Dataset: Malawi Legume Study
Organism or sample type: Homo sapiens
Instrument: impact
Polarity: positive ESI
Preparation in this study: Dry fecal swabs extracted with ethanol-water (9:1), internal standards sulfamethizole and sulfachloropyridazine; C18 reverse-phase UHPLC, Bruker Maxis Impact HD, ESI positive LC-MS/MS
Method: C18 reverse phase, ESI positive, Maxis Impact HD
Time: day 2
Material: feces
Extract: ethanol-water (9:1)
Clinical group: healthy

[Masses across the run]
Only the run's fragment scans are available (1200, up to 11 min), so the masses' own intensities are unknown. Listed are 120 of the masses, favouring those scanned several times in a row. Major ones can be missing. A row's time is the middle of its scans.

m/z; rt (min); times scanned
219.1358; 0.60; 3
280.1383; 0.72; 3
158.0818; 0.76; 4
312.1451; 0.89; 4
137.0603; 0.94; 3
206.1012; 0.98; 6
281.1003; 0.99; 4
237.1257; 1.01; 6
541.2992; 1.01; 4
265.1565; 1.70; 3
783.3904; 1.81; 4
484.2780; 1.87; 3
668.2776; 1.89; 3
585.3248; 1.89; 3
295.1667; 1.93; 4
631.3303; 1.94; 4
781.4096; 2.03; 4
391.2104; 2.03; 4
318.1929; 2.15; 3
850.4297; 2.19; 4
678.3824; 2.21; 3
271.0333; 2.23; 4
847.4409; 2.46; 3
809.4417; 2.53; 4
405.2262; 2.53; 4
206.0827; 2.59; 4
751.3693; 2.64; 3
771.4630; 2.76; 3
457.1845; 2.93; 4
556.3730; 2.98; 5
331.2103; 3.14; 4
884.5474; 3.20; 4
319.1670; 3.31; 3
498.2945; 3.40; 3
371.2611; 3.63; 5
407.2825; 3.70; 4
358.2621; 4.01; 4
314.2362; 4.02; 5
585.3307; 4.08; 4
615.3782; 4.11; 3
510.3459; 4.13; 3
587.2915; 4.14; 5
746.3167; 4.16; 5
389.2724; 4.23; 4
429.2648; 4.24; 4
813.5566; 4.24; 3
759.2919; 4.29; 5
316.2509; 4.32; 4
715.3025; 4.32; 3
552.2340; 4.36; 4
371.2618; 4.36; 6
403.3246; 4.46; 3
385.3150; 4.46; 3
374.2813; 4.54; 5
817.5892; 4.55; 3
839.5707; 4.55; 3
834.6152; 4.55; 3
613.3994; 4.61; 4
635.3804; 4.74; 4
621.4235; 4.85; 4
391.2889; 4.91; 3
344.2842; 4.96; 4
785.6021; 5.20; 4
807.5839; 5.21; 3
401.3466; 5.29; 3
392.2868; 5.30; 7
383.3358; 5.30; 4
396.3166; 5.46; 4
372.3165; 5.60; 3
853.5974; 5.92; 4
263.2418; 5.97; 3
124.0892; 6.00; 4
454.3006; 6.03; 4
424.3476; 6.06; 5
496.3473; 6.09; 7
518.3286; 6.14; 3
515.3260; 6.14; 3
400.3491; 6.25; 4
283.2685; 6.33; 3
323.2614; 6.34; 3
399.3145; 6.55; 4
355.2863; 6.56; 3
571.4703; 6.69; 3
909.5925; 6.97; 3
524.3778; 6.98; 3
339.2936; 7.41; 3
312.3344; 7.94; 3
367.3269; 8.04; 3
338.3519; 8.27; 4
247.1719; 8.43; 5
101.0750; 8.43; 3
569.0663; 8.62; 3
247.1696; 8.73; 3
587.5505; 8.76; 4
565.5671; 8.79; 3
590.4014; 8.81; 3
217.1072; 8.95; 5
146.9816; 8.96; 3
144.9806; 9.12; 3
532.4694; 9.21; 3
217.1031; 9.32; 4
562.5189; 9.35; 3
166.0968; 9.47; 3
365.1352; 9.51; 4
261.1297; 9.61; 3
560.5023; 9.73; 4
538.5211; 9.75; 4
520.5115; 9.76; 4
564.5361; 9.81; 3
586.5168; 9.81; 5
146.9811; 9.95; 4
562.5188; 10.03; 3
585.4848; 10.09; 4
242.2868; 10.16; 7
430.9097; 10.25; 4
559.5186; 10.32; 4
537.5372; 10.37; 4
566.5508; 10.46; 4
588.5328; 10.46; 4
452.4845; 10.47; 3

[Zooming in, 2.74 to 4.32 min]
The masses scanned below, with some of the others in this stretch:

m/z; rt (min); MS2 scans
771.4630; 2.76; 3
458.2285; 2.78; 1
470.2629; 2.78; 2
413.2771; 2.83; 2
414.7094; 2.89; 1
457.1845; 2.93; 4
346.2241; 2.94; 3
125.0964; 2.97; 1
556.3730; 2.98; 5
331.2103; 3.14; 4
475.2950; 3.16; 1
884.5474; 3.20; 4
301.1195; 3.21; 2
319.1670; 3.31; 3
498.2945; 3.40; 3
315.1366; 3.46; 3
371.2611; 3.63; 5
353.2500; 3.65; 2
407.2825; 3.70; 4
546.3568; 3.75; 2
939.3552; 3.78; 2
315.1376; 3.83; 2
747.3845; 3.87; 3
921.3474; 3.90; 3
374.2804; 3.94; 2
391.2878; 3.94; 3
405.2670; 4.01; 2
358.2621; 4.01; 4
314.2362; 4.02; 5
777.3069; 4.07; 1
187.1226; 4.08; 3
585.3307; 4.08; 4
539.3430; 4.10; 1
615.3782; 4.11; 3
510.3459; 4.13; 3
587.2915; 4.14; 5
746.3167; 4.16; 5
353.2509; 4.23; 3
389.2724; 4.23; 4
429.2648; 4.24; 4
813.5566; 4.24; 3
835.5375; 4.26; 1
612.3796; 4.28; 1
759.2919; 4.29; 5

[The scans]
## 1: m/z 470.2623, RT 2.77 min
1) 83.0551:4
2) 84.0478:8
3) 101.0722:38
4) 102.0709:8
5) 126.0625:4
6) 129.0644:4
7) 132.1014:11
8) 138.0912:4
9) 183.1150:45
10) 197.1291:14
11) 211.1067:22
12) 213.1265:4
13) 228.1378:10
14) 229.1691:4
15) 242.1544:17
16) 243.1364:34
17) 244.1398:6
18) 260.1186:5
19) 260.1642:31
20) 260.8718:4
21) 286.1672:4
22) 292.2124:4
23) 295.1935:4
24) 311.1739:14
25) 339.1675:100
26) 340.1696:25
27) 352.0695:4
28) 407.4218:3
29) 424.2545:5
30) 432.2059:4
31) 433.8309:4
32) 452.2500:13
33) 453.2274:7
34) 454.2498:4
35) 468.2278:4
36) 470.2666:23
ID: Ion C21H36N5O7+, likely [M+H]+ of C21H35N5O7; structure open. Class: Polypeptides.
Peak assignments: m/z 101.0722 C4H9N2O+; m/z 132.1014 C6H14NO2+; m/z 138.0912 C8H12NO+; m/z 197.1291 C10H17N2O2+; m/z 228.1378 C15H18NO+; m/z 242.1544 C16H20NO+; m/z 260.1186 C5H18N5O7+; m/z 260.1642 C16H22NO2+; m/z 339.1675 C15H23N4O5+; m/z 424.2545 C20H34N5O5+ (CH2O2 lost); m/z 452.2500 C21H34N5O6+ (H2O lost); m/z 470.2666 C21H36N5O7+ precursor
Chance of each structure for C21H35N5O7 [M+H]+: CC(C)CC(NC(=O)C(CCC(N)=O)NC(=O)C(NC(=O)C1CCC(=O)N1)C(C)C)C(=O)O (in silico) 0.12; CCC(C)C(NC(=O)C(CCC(N)=O)NC(=O)C(NC(=O)C1CCC(=O)N1)C(C)C)C(=O)O (in silico) 0.07; something else 0.81

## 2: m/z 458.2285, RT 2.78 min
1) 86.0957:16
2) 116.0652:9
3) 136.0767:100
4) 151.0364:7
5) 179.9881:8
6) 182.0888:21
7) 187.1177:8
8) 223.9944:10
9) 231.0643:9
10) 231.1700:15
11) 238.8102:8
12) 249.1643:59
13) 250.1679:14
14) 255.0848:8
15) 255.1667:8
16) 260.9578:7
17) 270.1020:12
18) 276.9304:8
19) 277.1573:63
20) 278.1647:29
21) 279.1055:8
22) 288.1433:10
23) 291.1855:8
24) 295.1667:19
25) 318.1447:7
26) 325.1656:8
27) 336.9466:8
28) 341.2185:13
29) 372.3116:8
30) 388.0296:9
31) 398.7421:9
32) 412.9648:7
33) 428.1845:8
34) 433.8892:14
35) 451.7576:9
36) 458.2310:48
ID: Tentatively Tyr-Leu-Tyr, CC(C)CC(NC(=O)C(N)Cc1ccc(O)cc1)C(=O)NC(Cc1ccc(O)cc1)C(=O)O or a related isomer (C24H31N3O6, [M+H]+).
Peak assignments: m/z 86.0957 C5H12N+; m/z 136.0767 C8H10NO+; m/z 231.0643 C13H11O4+; m/z 231.1700 C11H23N2O3+; m/z 249.1643 C19H21+; m/z 278.1647 C18H20N3+; m/z 288.1433 C13H22NO6+; m/z 291.1855 C20H23N2+; m/z 295.1667 C15H23N2O4+; m/z 318.1447 C16H20N3O4+; m/z 325.1656 C17H25O6+; m/z 428.1845 C22H26N3O6+ (C2H6 lost); m/z 458.2310 C24H32N3O6+ precursor
Chance of each structure for C24H31N3O6 [M+H]+: Tyr-Leu-Tyr, CC(C)CC(NC(=O)C(N)Cc1ccc(O)cc1)C(=O)NC(Cc1ccc(O)cc1)C(=O)O 0.18; Tyr-Ile-Tyr, CCC(C)C(NC(=O)C(N)Cc1ccc(O)cc1)C(=O)NC(Cc1ccc(O)cc1)C(=O)O 0.18; Tyr-Tyr-Leu, CC(C)CC(NC(=O)C(Cc1ccc(O)cc1)NC(=O)C(N)Cc1ccc(O)cc1)C(=O)O 0.09; Leu-Tyr-Tyr, CC(C)CC(N)C(=O)NC(Cc1ccc(O)cc1)C(=O)NC(Cc1ccc(O)cc1)C(=O)O 0.08; Ile-Tyr-Tyr, CCC(C)C(N)C(=O)NC(Cc1ccc(O)cc1)C(=O)NC(Cc1ccc(O)cc1)C(=O)O 0.03; something else 0.44

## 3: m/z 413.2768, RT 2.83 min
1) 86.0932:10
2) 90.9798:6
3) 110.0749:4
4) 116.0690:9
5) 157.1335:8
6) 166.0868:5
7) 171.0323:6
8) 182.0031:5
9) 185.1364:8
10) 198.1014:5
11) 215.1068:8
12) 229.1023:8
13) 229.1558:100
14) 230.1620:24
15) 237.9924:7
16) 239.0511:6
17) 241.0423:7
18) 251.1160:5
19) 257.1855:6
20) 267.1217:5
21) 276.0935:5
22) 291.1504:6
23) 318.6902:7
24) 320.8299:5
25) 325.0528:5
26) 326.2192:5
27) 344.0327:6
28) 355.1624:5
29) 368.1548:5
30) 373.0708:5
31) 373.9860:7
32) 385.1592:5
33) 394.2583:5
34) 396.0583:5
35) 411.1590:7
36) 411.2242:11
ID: Tentative composition C20H37N4O5+.
Peak assignments: m/z 157.1335 C8H17N2O+; m/z 166.0868 C9H12NO2+; m/z 198.1014 C12H12N3+; m/z 215.1068 C14H15O2+; m/z 229.1558 C11H21N2O3+; m/z 257.1855 C13H25N2O3+; m/z 267.1217 C14H19O5+

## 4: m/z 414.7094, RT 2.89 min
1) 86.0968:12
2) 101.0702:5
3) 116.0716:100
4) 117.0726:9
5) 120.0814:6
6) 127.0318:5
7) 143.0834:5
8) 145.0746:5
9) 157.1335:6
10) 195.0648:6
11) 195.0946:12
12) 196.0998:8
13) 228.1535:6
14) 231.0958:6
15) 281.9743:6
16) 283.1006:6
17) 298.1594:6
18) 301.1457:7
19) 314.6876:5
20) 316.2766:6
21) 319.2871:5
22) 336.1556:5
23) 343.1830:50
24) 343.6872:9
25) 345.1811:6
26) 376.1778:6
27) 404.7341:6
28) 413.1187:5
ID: Fragments with one fitting formula: 120.0814 C8H10N+, 116.0716 C5H10NO2+, 101.0702 C4H9N2O+, 86.0968 C5H12N+.

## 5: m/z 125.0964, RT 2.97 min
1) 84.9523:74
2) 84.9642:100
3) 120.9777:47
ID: Ion C8H13O+, likely [M+H]+ of C8H12O; structure open.

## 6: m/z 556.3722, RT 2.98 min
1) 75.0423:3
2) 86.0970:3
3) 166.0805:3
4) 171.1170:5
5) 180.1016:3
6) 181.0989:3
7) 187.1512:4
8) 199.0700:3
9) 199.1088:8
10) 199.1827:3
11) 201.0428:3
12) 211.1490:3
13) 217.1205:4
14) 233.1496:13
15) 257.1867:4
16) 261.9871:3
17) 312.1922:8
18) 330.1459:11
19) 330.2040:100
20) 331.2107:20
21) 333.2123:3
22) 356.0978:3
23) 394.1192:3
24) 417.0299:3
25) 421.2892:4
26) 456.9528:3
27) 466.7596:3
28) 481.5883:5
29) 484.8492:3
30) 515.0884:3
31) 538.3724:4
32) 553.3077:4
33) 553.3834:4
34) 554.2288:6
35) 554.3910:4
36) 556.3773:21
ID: Tentative composition C27H50N5O7+. This scan alone may not settle the call.
Peak assignments: m/z 171.1170 C13H15+; m/z 199.1088 C9H15N2O3+; m/z 233.1496 C10H21N2O4+; m/z 257.1867 C13H25N2O3+; m/z 312.1922 C15H26N3O4+; m/z 330.2040 C15H28N3O5+; m/z 331.2107 C17H31O6+; m/z 556.3773 C27H50N5O7+ precursor

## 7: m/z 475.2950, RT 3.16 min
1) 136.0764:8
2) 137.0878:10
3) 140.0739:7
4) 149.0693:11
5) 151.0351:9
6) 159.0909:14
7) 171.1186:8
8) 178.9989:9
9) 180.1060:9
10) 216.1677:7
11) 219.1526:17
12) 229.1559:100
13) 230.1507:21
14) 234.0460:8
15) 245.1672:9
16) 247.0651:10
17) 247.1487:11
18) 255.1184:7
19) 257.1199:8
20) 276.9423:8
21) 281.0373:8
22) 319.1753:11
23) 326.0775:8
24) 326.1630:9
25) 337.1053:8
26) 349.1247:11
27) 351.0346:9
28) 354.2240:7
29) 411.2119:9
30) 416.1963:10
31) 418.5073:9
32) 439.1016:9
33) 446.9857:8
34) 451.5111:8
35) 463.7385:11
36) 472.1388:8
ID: Tentative composition C25H39N4O5+. This scan alone may not settle the call.
Peak assignments: m/z 136.0764 C8H10NO+; m/z 151.0351 C3H7N2O5+; m/z 159.0909 C10H11N2+; m/z 229.1559 C11H21N2O3+; m/z 230.1507 C10H20N3O3+; m/z 247.1487 C19H19+; m/z 255.1184 C20H15+; m/z 319.1753 C16H23N4O3+

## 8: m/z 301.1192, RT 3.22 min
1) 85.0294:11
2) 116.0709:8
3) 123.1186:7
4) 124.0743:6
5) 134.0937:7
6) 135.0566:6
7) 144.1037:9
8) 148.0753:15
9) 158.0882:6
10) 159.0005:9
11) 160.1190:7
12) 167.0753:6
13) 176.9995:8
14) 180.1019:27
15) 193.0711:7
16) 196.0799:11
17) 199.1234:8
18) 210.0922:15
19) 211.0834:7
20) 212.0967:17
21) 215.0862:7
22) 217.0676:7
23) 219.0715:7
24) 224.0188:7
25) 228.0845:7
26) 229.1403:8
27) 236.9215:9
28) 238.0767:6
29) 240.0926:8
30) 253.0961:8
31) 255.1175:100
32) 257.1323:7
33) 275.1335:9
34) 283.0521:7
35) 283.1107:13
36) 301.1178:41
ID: Tentative composition C16H17N2O4+.

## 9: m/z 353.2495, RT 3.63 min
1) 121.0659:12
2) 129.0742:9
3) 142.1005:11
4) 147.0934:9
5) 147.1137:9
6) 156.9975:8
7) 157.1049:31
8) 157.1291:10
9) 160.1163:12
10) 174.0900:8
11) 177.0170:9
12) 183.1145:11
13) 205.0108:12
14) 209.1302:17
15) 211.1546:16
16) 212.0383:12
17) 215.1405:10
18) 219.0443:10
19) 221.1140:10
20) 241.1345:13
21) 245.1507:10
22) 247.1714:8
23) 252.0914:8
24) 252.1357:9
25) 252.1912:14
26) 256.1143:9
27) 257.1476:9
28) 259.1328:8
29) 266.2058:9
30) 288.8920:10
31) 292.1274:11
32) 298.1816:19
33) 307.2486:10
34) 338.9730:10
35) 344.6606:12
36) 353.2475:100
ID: Tentative composition C24H33O2+. This scan alone may not settle the call. Some main peaks are unassigned, so the spectrum may be mixed.

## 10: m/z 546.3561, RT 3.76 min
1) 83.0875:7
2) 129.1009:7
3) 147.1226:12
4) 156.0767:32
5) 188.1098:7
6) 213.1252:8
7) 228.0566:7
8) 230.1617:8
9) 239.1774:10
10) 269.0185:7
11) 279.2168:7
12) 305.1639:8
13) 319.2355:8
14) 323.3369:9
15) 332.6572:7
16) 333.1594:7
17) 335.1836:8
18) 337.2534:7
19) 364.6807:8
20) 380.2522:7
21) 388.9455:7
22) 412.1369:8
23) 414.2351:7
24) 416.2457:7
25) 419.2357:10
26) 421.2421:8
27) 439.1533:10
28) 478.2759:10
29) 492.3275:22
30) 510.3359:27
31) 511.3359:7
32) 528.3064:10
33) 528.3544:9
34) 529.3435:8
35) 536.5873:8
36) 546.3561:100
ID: Composition C30H48N3O6+; not identified further. This scan alone may not settle the call.

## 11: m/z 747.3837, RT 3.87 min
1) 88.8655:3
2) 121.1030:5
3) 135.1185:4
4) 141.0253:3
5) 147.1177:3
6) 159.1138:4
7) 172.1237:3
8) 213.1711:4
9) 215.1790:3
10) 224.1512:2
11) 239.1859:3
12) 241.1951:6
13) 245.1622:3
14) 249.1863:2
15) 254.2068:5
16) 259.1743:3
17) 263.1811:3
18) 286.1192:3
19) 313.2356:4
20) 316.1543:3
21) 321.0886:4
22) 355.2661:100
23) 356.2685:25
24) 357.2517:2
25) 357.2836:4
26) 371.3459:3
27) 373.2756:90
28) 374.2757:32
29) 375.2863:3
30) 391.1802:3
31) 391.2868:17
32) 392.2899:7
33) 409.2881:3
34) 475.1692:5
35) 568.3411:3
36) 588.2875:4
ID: Ion C36H59O16+, likely [M+H]+ of C36H58O16; structure open. Class: Steroids and steroid derivatives.
Peak assignments: m/z 241.1951 C18H25+; m/z 355.2661 C24H35O2+; m/z 373.2756 C24H37O3+; m/z 391.2868 C24H39O4+; m/z 475.1692 C17H31O15+
Chance of each structure for C36H58O16 [M+H]+: CC(CCC(=O)O)C1CCC2C3C(O)CC4CC(OC5OC(C(=O)O)C(OC6OC(CO)C(O)C(O)C6O)C(O)C5O)CCC4(C)C3CC(O)C12C (in silico) 0.09; CC(CCC(=O)O)C1CCC2C3C(O)CC4CC(OC5OC(C(=O)O)C(O)C(OC6OC(CO)C(O)C(O)C6O)C5O)CCC4(C)C3CC(O)C12C (in silico) 0.07; something else 0.84

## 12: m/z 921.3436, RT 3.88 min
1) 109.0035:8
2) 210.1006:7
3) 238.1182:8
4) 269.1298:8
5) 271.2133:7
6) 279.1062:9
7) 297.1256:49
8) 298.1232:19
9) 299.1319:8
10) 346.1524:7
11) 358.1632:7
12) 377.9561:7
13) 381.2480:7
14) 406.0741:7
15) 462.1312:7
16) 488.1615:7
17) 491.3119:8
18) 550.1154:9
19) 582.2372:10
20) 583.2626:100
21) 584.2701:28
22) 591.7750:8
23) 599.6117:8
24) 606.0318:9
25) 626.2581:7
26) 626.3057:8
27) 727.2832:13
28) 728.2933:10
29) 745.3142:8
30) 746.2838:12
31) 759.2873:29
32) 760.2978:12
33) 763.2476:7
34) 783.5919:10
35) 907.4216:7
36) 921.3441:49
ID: Tentative composition C42H58NaO21+. This scan alone may not settle the call.
Peak assignments: m/z 381.2480 C18H37O8+; m/z 921.3441 C42H58NaO21+ precursor

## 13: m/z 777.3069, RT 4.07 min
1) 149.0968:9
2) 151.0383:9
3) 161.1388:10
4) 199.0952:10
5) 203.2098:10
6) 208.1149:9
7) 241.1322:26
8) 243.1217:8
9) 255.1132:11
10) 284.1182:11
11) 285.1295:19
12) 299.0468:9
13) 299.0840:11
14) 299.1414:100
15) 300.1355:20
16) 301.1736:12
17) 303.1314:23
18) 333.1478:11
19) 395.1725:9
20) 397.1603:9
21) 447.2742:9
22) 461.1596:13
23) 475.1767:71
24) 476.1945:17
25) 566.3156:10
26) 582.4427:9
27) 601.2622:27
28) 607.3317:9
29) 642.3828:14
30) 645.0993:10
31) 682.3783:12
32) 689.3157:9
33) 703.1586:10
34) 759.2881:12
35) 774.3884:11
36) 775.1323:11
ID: Fragments with one fitting formula: 161.1388 C6H17N4O+, 149.0968 C10H13O+.

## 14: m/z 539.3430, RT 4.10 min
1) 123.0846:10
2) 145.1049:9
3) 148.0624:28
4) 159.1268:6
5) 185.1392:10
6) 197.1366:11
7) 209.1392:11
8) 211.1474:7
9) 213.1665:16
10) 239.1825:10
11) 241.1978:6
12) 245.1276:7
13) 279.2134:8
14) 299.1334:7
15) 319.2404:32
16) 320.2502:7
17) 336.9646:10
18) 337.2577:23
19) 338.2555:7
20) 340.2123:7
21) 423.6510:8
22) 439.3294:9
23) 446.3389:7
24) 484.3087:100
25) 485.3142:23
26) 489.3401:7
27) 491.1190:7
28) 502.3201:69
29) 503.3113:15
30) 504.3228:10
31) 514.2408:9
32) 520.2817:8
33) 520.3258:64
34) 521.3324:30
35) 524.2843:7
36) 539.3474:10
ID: Neutral losses: H2O to 521.3324.

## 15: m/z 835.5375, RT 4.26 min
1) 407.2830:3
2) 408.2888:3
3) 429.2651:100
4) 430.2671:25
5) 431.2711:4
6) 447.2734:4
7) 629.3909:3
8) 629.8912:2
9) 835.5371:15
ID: Composition C48H76NaO10+; not identified further. Class: Steroids and steroid derivatives.
Peak assignments: m/z 429.2651 C26H37O5+; m/z 835.5371 C48H76NaO10+ precursor

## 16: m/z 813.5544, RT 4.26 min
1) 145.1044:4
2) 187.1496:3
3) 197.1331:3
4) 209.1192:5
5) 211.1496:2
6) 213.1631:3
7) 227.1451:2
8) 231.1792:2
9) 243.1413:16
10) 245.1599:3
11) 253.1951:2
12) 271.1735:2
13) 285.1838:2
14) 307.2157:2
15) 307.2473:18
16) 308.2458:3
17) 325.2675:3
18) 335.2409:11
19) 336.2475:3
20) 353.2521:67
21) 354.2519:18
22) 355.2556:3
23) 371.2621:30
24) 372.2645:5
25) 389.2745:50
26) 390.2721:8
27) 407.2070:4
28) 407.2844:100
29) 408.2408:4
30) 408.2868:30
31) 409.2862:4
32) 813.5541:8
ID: Composition C48H77O10+; not identified further. This scan alone may not settle the call. Some main peaks are unassigned, so the spectrum may be mixed.

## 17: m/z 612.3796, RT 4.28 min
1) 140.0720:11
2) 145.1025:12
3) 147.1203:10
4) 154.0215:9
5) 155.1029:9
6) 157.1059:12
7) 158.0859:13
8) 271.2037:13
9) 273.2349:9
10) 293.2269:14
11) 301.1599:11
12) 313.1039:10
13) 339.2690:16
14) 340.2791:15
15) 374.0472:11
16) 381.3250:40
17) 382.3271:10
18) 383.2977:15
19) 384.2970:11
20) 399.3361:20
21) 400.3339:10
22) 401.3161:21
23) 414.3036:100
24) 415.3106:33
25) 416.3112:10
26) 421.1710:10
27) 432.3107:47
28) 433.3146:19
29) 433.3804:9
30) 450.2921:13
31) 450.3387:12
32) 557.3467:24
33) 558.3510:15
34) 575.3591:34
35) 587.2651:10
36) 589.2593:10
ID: Tentative composition C32H54NO10+. This scan alone may not settle the call.
Peak assignments: m/z 140.0720 C7H10NO2+; m/z 145.1025 C11H13+; m/z 271.2037 C19H27O+; m/z 293.2269 C22H29+; m/z 301.1599 C22H21O+; m/z 339.2690 C24H35O+; m/z 383.2977 C26H39O2+; m/z 414.3036 C26H40NO3+; m/z 432.3107 C26H42NO4+; m/z 450.3387 C30H44NO2+

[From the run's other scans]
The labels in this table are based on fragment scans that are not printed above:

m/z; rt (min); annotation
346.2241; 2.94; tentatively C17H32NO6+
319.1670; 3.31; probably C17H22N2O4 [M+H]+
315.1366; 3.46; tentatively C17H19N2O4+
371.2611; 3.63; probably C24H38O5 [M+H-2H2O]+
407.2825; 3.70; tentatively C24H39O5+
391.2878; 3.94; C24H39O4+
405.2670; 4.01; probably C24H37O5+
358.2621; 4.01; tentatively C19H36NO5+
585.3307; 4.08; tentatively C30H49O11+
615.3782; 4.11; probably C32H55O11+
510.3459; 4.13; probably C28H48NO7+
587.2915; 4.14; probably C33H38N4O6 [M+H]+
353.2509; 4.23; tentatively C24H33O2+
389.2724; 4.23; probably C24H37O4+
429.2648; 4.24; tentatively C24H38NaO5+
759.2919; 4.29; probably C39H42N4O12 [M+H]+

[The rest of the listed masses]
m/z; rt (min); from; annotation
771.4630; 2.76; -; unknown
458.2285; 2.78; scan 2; tentatively Tyr-Leu-Tyr or an isomer, C24H31N3O6 [M+H]+
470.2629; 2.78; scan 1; probably C21H35N5O7 [M+H]+
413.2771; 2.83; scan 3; tentatively C20H37N4O5+
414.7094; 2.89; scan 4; unknown
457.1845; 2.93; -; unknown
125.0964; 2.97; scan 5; probably C8H12O [M+H]+
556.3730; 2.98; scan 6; tentatively C27H50N5O7+
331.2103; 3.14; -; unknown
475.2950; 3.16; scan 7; tentatively C25H39N4O5+
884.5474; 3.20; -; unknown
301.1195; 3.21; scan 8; tentatively C16H17N2O4+
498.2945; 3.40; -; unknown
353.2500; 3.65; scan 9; tentatively C24H33O2+ (the spectrum may be mixed)
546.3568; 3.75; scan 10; probably C30H48N3O6+
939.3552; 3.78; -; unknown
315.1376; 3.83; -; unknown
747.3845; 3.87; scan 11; probably C36H58O16 [M+H]+
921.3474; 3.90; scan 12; tentatively C42H58NaO21+
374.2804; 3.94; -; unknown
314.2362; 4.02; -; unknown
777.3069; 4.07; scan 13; unknown
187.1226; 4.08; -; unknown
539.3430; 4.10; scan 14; unknown
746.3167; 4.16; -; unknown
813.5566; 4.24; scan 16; probably C48H77O10+ (the spectrum may be mixed)
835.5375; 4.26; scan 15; C48H76NaO10+
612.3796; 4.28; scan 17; tentatively C32H54NO10+